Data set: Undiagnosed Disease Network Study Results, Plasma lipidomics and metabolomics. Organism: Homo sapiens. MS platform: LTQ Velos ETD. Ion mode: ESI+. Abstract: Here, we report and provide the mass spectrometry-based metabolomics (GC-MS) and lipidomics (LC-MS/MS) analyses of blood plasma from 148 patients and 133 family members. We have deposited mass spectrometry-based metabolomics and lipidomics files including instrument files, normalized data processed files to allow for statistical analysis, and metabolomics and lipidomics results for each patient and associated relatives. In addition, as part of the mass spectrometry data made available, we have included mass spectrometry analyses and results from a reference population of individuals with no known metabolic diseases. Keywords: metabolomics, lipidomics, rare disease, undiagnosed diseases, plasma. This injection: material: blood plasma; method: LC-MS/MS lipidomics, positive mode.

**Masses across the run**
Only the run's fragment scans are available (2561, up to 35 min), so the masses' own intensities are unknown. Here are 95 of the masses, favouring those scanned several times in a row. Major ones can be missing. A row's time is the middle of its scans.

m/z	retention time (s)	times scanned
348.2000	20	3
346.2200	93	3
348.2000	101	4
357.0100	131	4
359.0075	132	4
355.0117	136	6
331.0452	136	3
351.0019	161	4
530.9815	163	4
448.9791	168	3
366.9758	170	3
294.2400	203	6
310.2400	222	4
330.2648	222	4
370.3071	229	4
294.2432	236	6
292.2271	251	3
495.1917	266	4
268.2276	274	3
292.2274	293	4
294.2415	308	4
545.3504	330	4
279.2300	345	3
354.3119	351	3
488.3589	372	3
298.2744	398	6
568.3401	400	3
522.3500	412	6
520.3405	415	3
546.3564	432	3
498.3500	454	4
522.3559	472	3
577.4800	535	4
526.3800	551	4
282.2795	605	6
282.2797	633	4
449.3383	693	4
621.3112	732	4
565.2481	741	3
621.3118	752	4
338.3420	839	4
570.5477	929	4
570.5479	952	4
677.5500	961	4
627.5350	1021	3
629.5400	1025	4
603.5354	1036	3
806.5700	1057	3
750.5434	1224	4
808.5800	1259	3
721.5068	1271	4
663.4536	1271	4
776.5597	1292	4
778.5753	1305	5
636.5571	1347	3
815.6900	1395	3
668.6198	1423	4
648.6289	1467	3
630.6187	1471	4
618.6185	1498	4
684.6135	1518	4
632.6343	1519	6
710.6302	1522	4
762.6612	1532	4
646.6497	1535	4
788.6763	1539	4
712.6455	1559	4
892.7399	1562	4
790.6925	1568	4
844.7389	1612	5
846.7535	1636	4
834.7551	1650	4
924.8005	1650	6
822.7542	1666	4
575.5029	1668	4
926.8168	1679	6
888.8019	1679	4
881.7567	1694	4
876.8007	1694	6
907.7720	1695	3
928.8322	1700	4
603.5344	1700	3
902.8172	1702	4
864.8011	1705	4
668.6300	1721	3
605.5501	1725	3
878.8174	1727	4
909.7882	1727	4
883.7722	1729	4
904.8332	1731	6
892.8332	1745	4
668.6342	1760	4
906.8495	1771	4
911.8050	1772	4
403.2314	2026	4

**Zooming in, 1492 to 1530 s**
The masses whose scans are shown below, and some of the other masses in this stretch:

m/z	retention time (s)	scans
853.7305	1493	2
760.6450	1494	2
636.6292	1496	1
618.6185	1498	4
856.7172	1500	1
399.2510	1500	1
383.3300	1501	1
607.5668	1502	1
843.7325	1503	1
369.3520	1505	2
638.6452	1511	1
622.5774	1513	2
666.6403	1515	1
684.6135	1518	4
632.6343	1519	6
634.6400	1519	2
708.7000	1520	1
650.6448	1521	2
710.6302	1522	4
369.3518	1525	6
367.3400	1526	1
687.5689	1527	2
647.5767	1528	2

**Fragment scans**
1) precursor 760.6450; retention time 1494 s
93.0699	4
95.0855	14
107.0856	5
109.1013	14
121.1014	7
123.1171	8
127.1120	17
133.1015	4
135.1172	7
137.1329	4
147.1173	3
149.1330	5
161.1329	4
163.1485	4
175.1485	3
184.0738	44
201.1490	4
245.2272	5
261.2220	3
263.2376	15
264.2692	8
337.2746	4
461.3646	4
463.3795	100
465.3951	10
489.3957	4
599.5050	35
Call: [M+NH4]+ of TG 44:4, C47H82O6 (rule-based lipid annotation).
Peak assignments: m/z 599.5050 C39H67O4+ (loss of C8H19NO2) | m/z 465.3951 C29H53O4+ | m/z 463.3795 C29H51O4+ | m/z 461.3646 C29H49O4+ | m/z 264.2692 C18H34N+ | m/z 263.2376 C18H31O+ | m/z 245.2272 C18H29+ | m/z 161.1329 C12H17+ | m/z 149.1330 C11H17+ | m/z 137.1329 C10H17+ | m/z 135.1172 C10H15+ | m/z 133.1015 C10H13+ | m/z 127.1120 C8H15O+ | m/z 123.1171 C9H15+ | m/z 121.1014 C9H13+ | m/z 109.1013 C8H13+ | m/z 107.0856 C8H11+ | m/z 95.0855 C7H11+

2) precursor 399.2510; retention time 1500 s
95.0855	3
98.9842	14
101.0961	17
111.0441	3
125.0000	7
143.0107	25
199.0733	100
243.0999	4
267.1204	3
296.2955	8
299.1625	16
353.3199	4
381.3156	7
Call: Tentative: Tri(butoxyethyl)phosphate (C18H39O7P, [M+H]+), CCCCOCCOP(=O)(OCCOCCCC)OCCOCCCC, or a close isomer. Compound class: Organic acids and derivatives / Organic phosphoric acids and derivatives.
Peak assignments: m/z 299.1625 C12H28O6P+ (loss of C6H12O) | m/z 243.0999 C8H20O6P+ (loss of C10H20O) | m/z 199.0733 C6H16O5P+ | m/z 143.0107 C2H8O5P+ | m/z 125.0000 C2H6O4P+

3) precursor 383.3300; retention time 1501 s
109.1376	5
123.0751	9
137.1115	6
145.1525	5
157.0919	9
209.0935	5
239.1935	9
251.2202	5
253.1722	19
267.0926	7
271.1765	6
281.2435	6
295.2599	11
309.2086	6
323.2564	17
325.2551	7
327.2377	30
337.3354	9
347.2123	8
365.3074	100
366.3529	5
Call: Best ion formula, uncertain: C27H43O+. This scan alone may not settle the call.

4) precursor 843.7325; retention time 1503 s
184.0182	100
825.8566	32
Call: Best ion formula, uncertain: C49H100N2O6P+.

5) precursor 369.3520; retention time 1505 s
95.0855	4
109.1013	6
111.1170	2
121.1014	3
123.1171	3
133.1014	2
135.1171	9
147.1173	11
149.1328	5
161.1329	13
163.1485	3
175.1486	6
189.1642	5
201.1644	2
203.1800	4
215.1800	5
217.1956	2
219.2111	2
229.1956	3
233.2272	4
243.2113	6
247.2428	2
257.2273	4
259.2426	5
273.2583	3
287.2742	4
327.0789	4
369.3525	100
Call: The ion is C27H45+. Likely class: Steroids and steroid derivatives.
Peak assignments: m/z 369.3525 C27H45+ (precursor) | m/z 287.2742 C21H35+ (loss of C6H10) | m/z 273.2583 C20H33+ (loss of C7H12) | m/z 259.2426 C19H31+ (loss of C8H14) | m/z 257.2273 C19H29+ (loss of C8H16) | m/z 247.2428 C18H31+ (loss of C9H14) | m/z 243.2113 C18H27+ (loss of C9H18) | m/z 233.2272 C17H29+ (loss of C10H16) | m/z 229.1956 C17H25+ (loss of C10H20) | m/z 219.2111 C16H27+ (loss of C11H18) | m/z 217.1956 C16H25+ (loss of C11H20) | m/z 215.1800 C16H23+ (loss of C11H22) | m/z 203.1800 C15H23+ (loss of C12H22) | m/z 201.1644 C15H21+ (loss of C12H24) | m/z 189.1642 C14H21+ (loss of C13H24) | m/z 175.1486 C13H19+ (loss of C14H26) | m/z 163.1485 C12H19+ | m/z 161.1329 C12H17+ | m/z 149.1328 C11H17+ | m/z 147.1173 C11H15+ | m/z 135.1171 C10H15+ | m/z 133.1014 C10H13+ | m/z 123.1171 C9H15+ | m/z 121.1014 C9H13+ | m/z 111.1170 C8H15+ | m/z 109.1013 C8H13+ | m/z 95.0855 C7H11+

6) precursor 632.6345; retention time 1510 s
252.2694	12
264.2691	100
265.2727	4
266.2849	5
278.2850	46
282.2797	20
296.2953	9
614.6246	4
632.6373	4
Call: ceramide; Cer 42:1;O2; C42H83NO3; [M+H-H2O]+.
Peak assignments: m/z 632.6373 C42H82NO2+ (precursor) | m/z 296.2953 C19H38NO+ | m/z 282.2797 C18H36NO+ | m/z 278.2850 C19H36N+ | m/z 266.2849 C18H36N+ | m/z 264.2691 C18H34N+ | m/z 252.2694 C17H34N+

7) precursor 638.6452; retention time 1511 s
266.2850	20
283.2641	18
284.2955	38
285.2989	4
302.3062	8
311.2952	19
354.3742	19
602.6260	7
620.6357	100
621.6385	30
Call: Likely the lipid Cer 41:0;O2 (C41H83NO3, [M+H]+).
Peak assignments: m/z 620.6357 C41H82NO2+ (loss of H2O) | m/z 602.6260 C41H80NO+ (loss of 2 H2O) | m/z 354.3742 C23H48NO+ | m/z 311.2952 C20H39O2+ | m/z 302.3062 C18H40NO2+ | m/z 284.2955 C18H38NO+ | m/z 283.2641 C18H35O2+ | m/z 266.2850 C18H36N+

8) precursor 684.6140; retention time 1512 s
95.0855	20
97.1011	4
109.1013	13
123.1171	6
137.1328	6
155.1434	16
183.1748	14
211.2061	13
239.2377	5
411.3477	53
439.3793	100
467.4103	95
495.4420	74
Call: triacylglycerol; TG 38:0; C41H78O6; [M+NH4]+.
Peak assignments: m/z 495.4420 C31H59O4+ (loss of C10H23NO2) | m/z 467.4103 C29H55O4+ | m/z 439.3793 C27H51O4+ | m/z 411.3477 C25H47O4+ | m/z 239.2377 C16H31O+ | m/z 211.2061 C14H27O+ | m/z 183.1748 C12H23O+ | m/z 155.1434 C10H19O+ | m/z 137.1328 C10H17+ | m/z 123.1171 C9H15+ | m/z 109.1013 C8H13+ | m/z 95.0855 C7H11+

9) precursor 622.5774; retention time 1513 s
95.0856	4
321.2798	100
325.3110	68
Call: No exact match. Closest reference: DG 36:2 ([M+NH4]+ 638.5718), shifted by -15.9949 (-O). Ion C39H76NO4+, neutral C39H72O4. Likely change: one oxygen fewer (a deoxy form). The link is tentative.
Peak assignments: m/z 325.3110 C21H41O2+ | m/z 321.2798 C21H37O2+ | m/z 95.0856 C7H11+

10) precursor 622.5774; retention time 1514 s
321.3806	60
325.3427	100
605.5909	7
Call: The ion is C39H76NO4+. This scan alone may not settle the call. Some main peaks are unassigned, so the spectrum may be mixed.

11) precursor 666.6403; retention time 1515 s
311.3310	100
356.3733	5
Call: Best ion formula, uncertain: C42H84NO4+.
Peak assignments: m/z 311.3310 C21H43O+

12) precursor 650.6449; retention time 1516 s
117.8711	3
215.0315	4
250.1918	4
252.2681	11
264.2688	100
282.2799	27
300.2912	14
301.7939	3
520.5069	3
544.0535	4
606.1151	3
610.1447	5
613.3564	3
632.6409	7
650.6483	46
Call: Comes out with scan 6, and together they fit one molecule, C42H83NO3, as [M+H-H2O]+ there and [M+H]+ here. Fragments are those of a ceramide. Mass fits Cer 18:1;O2/24:0, C42H83NO3, as [M+H]+. Double-bond positions are not determined.
Peak assignments: m/z 650.6483 C42H84NO3+ (precursor) | m/z 300.2912 C18H38NO2+ | m/z 282.2799 C18H36NO+ | m/z 264.2688 C18H34N+ | m/z 252.2681 C17H34N+

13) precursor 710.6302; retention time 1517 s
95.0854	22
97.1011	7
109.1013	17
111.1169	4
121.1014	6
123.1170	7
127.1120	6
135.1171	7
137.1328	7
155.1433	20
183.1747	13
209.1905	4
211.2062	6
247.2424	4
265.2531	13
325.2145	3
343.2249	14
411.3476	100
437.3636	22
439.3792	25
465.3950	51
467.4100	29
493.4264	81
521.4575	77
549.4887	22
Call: [M+NH4]+ of TG 40:1, C43H80O6 (rule-based lipid annotation).
Peak assignments: m/z 549.4887 C35H65O4+ (loss of C8H19NO2) | m/z 521.4575 C33H61O4+ (loss of C10H23NO2) | m/z 493.4264 C31H57O4+ | m/z 467.4100 C29H55O4+ | m/z 465.3950 C29H53O4+ | m/z 439.3792 C27H51O4+ | m/z 437.3636 C27H49O4+ | m/z 411.3476 C25H47O4+ | m/z 265.2531 C18H33O+ | m/z 211.2062 C14H27O+ | m/z 183.1747 C12H23O+ | m/z 155.1433 C10H19O+ | m/z 137.1328 C10H17+ | m/z 135.1171 C10H15+ | m/z 127.1120 C8H15O+ | m/z 123.1170 C9H15+ | m/z 121.1014 C9H13+ | m/z 111.1169 C8H15+ | m/z 109.1013 C8H13+ | m/z 97.1011 C7H13+ | m/z 95.0854 C7H11+

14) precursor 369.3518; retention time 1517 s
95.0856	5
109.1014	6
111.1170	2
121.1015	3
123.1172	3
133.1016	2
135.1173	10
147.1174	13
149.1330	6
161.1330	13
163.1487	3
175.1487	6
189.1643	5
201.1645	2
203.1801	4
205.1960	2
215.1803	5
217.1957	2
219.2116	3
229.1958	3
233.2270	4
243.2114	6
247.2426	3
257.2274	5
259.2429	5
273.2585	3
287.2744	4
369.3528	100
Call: The ion is C27H45+. Likely class: Steroids and steroid derivatives.
Peak assignments: m/z 369.3528 C27H45+ (precursor) | m/z 287.2744 C21H35+ (loss of C6H10) | m/z 273.2585 C20H33+ (loss of C7H12) | m/z 259.2429 C19H31+ (loss of C8H14) | m/z 257.2274 C19H29+ (loss of C8H16) | m/z 247.2426 C18H31+ (loss of C9H14) | m/z 243.2114 C18H27+ (loss of C9H18) | m/z 233.2270 C17H29+ (loss of C10H16) | m/z 229.1958 C17H25+ (loss of C10H20) | m/z 219.2116 C16H27+ (loss of C11H18) | m/z 217.1957 C16H25+ (loss of C11H20) | m/z 215.1803 C16H23+ (loss of C11H22) | m/z 205.1960 C15H25+ (loss of C12H20) | m/z 203.1801 C15H23+ (loss of C12H22) | m/z 201.1645 C15H21+ (loss of C12H24) | m/z 189.1643 C14H21+ (loss of C13H24) | m/z 175.1487 C13H19+ (loss of C14H26) | m/z 163.1487 C12H19+ | m/z 161.1330 C12H17+ | m/z 149.1330 C11H17+ | m/z 147.1174 C11H15+ | m/z 135.1173 C10H15+ | m/z 133.1016 C10H13+ | m/z 123.1172 C9H15+ | m/z 121.1015 C9H13+ | m/z 111.1170 C8H15+ | m/z 109.1014 C8H13+ | m/z 95.0856 C7H11+

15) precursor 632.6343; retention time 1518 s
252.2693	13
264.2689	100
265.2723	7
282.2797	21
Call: Lipid: Cer 18:1;O2/24:0 (C42H83NO3, [M+H-H2O]+).
Peak assignments: m/z 282.2797 C18H36NO+ | m/z 264.2689 C18H34N+ | m/z 252.2693 C17H34N+

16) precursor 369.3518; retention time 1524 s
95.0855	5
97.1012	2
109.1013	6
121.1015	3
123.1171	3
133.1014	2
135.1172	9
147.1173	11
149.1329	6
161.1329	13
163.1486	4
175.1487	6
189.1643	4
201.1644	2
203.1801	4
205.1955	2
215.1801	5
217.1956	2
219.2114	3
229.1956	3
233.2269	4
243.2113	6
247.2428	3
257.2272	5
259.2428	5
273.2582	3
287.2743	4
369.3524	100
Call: The ion is C27H45+. Likely class: Steroids and steroid derivatives.
Peak assignments: m/z 369.3524 C27H45+ (precursor) | m/z 287.2743 C21H35+ (loss of C6H10) | m/z 273.2582 C20H33+ (loss of C7H12) | m/z 259.2428 C19H31+ (loss of C8H14) | m/z 257.2272 C19H29+ (loss of C8H16) | m/z 247.2428 C18H31+ (loss of C9H14) | m/z 243.2113 C18H27+ (loss of C9H18) | m/z 233.2269 C17H29+ (loss of C10H16) | m/z 229.1956 C17H25+ (loss of C10H20) | m/z 219.2114 C16H27+ (loss of C11H18) | m/z 217.1956 C16H25+ (loss of C11H20) | m/z 215.1801 C16H23+ (loss of C11H22) | m/z 205.1955 C15H25+ (loss of C12H20) | m/z 203.1801 C15H23+ (loss of C12H22) | m/z 201.1644 C15H21+ (loss of C12H24) | m/z 189.1643 C14H21+ (loss of C13H24) | m/z 175.1487 C13H19+ (loss of C14H26) | m/z 163.1486 C12H19+ | m/z 161.1329 C12H17+ | m/z 149.1329 C11H17+ | m/z 147.1173 C11H15+ | m/z 135.1172 C10H15+ | m/z 133.1014 C10H13+ | m/z 123.1171 C9H15+ | m/z 121.1015 C9H13+ | m/z 109.1013 C8H13+ | m/z 97.1012 C7H13+ | m/z 95.0855 C7H11+

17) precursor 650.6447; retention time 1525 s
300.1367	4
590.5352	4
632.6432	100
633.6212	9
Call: This mass peaks at the same time as that of scan 6, and together they fit one molecule, C42H83NO3, as [M+H-H2O]+ there and [M+H]+ here. That would make the ion C42H84NO3+.

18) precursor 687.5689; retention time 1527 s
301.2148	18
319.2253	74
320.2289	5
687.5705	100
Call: Likely formula C45H76O3 ([M+Na]+, ion C45H76NaO3+). Likely class: Steroids and steroid derivatives.
Peak assignments: m/z 687.5705 C45H76NaO3+ (precursor) | m/z 319.2253 C18H32NaO3+ | m/z 301.2148 C18H30NaO2+

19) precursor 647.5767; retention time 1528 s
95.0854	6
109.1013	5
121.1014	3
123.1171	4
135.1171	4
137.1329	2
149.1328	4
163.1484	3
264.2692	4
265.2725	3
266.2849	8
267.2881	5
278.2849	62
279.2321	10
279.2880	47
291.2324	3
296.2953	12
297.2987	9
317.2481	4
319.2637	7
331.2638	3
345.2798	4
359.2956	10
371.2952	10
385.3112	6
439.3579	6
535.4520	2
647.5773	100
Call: Small ions: 149.1328 C11H17+, 135.1171 C10H15+, 123.1171 C9H15+, 109.1013 C8H13+, 95.0854 C7H11+.

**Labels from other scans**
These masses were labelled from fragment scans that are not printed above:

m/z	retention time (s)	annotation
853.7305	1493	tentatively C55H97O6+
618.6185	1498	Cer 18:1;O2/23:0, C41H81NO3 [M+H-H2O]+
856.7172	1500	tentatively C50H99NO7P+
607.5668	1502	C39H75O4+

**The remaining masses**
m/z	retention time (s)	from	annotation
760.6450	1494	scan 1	TG 44:4, C47H82O6 [M+NH4]+
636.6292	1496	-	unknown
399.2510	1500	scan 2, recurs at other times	tentatively Tri(butoxyethyl)phosphate or an isomer, C18H39O7P [M+H]+, usually a lab contaminant (perhaps background, or a peak's tail)
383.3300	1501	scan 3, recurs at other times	tentatively C27H43O+ (perhaps background, or a peak's tail)
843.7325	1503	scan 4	tentatively C49H100N2O6P+
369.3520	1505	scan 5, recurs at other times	C27H45+ (perhaps background, or a peak's tail)
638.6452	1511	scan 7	likely Cer 41:0;O2, C41H83NO3 [M+H]+
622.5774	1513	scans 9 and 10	probably C39H72O4 [M+NH4]+
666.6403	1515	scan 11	tentatively C42H84NO4+
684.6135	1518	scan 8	TG 38:0, C41H78O6 [M+NH4]+
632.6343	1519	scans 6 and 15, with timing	probably [M+H-H2O]+ of the molecule that gives 650.6448 (Cer 18:1;O2/24:0)
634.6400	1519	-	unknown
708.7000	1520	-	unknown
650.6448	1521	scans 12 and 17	Cer 18:1;O2/24:0, C42H83NO3 [M+H]+
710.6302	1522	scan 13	TG 40:1, C43H80O6 [M+NH4]+
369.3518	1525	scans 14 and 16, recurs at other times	C27H45+ (perhaps background, or a peak's tail)
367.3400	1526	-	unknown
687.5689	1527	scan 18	probably C45H76O3 [M+Na]+
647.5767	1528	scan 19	unknown

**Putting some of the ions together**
- At 1521 s, 2 masses probably come from one molecule, Cer 18:1;O2/24:0 (C42H83NO3): 650.6448 [M+H]+ and 632.6343 [M+H-H2O]+.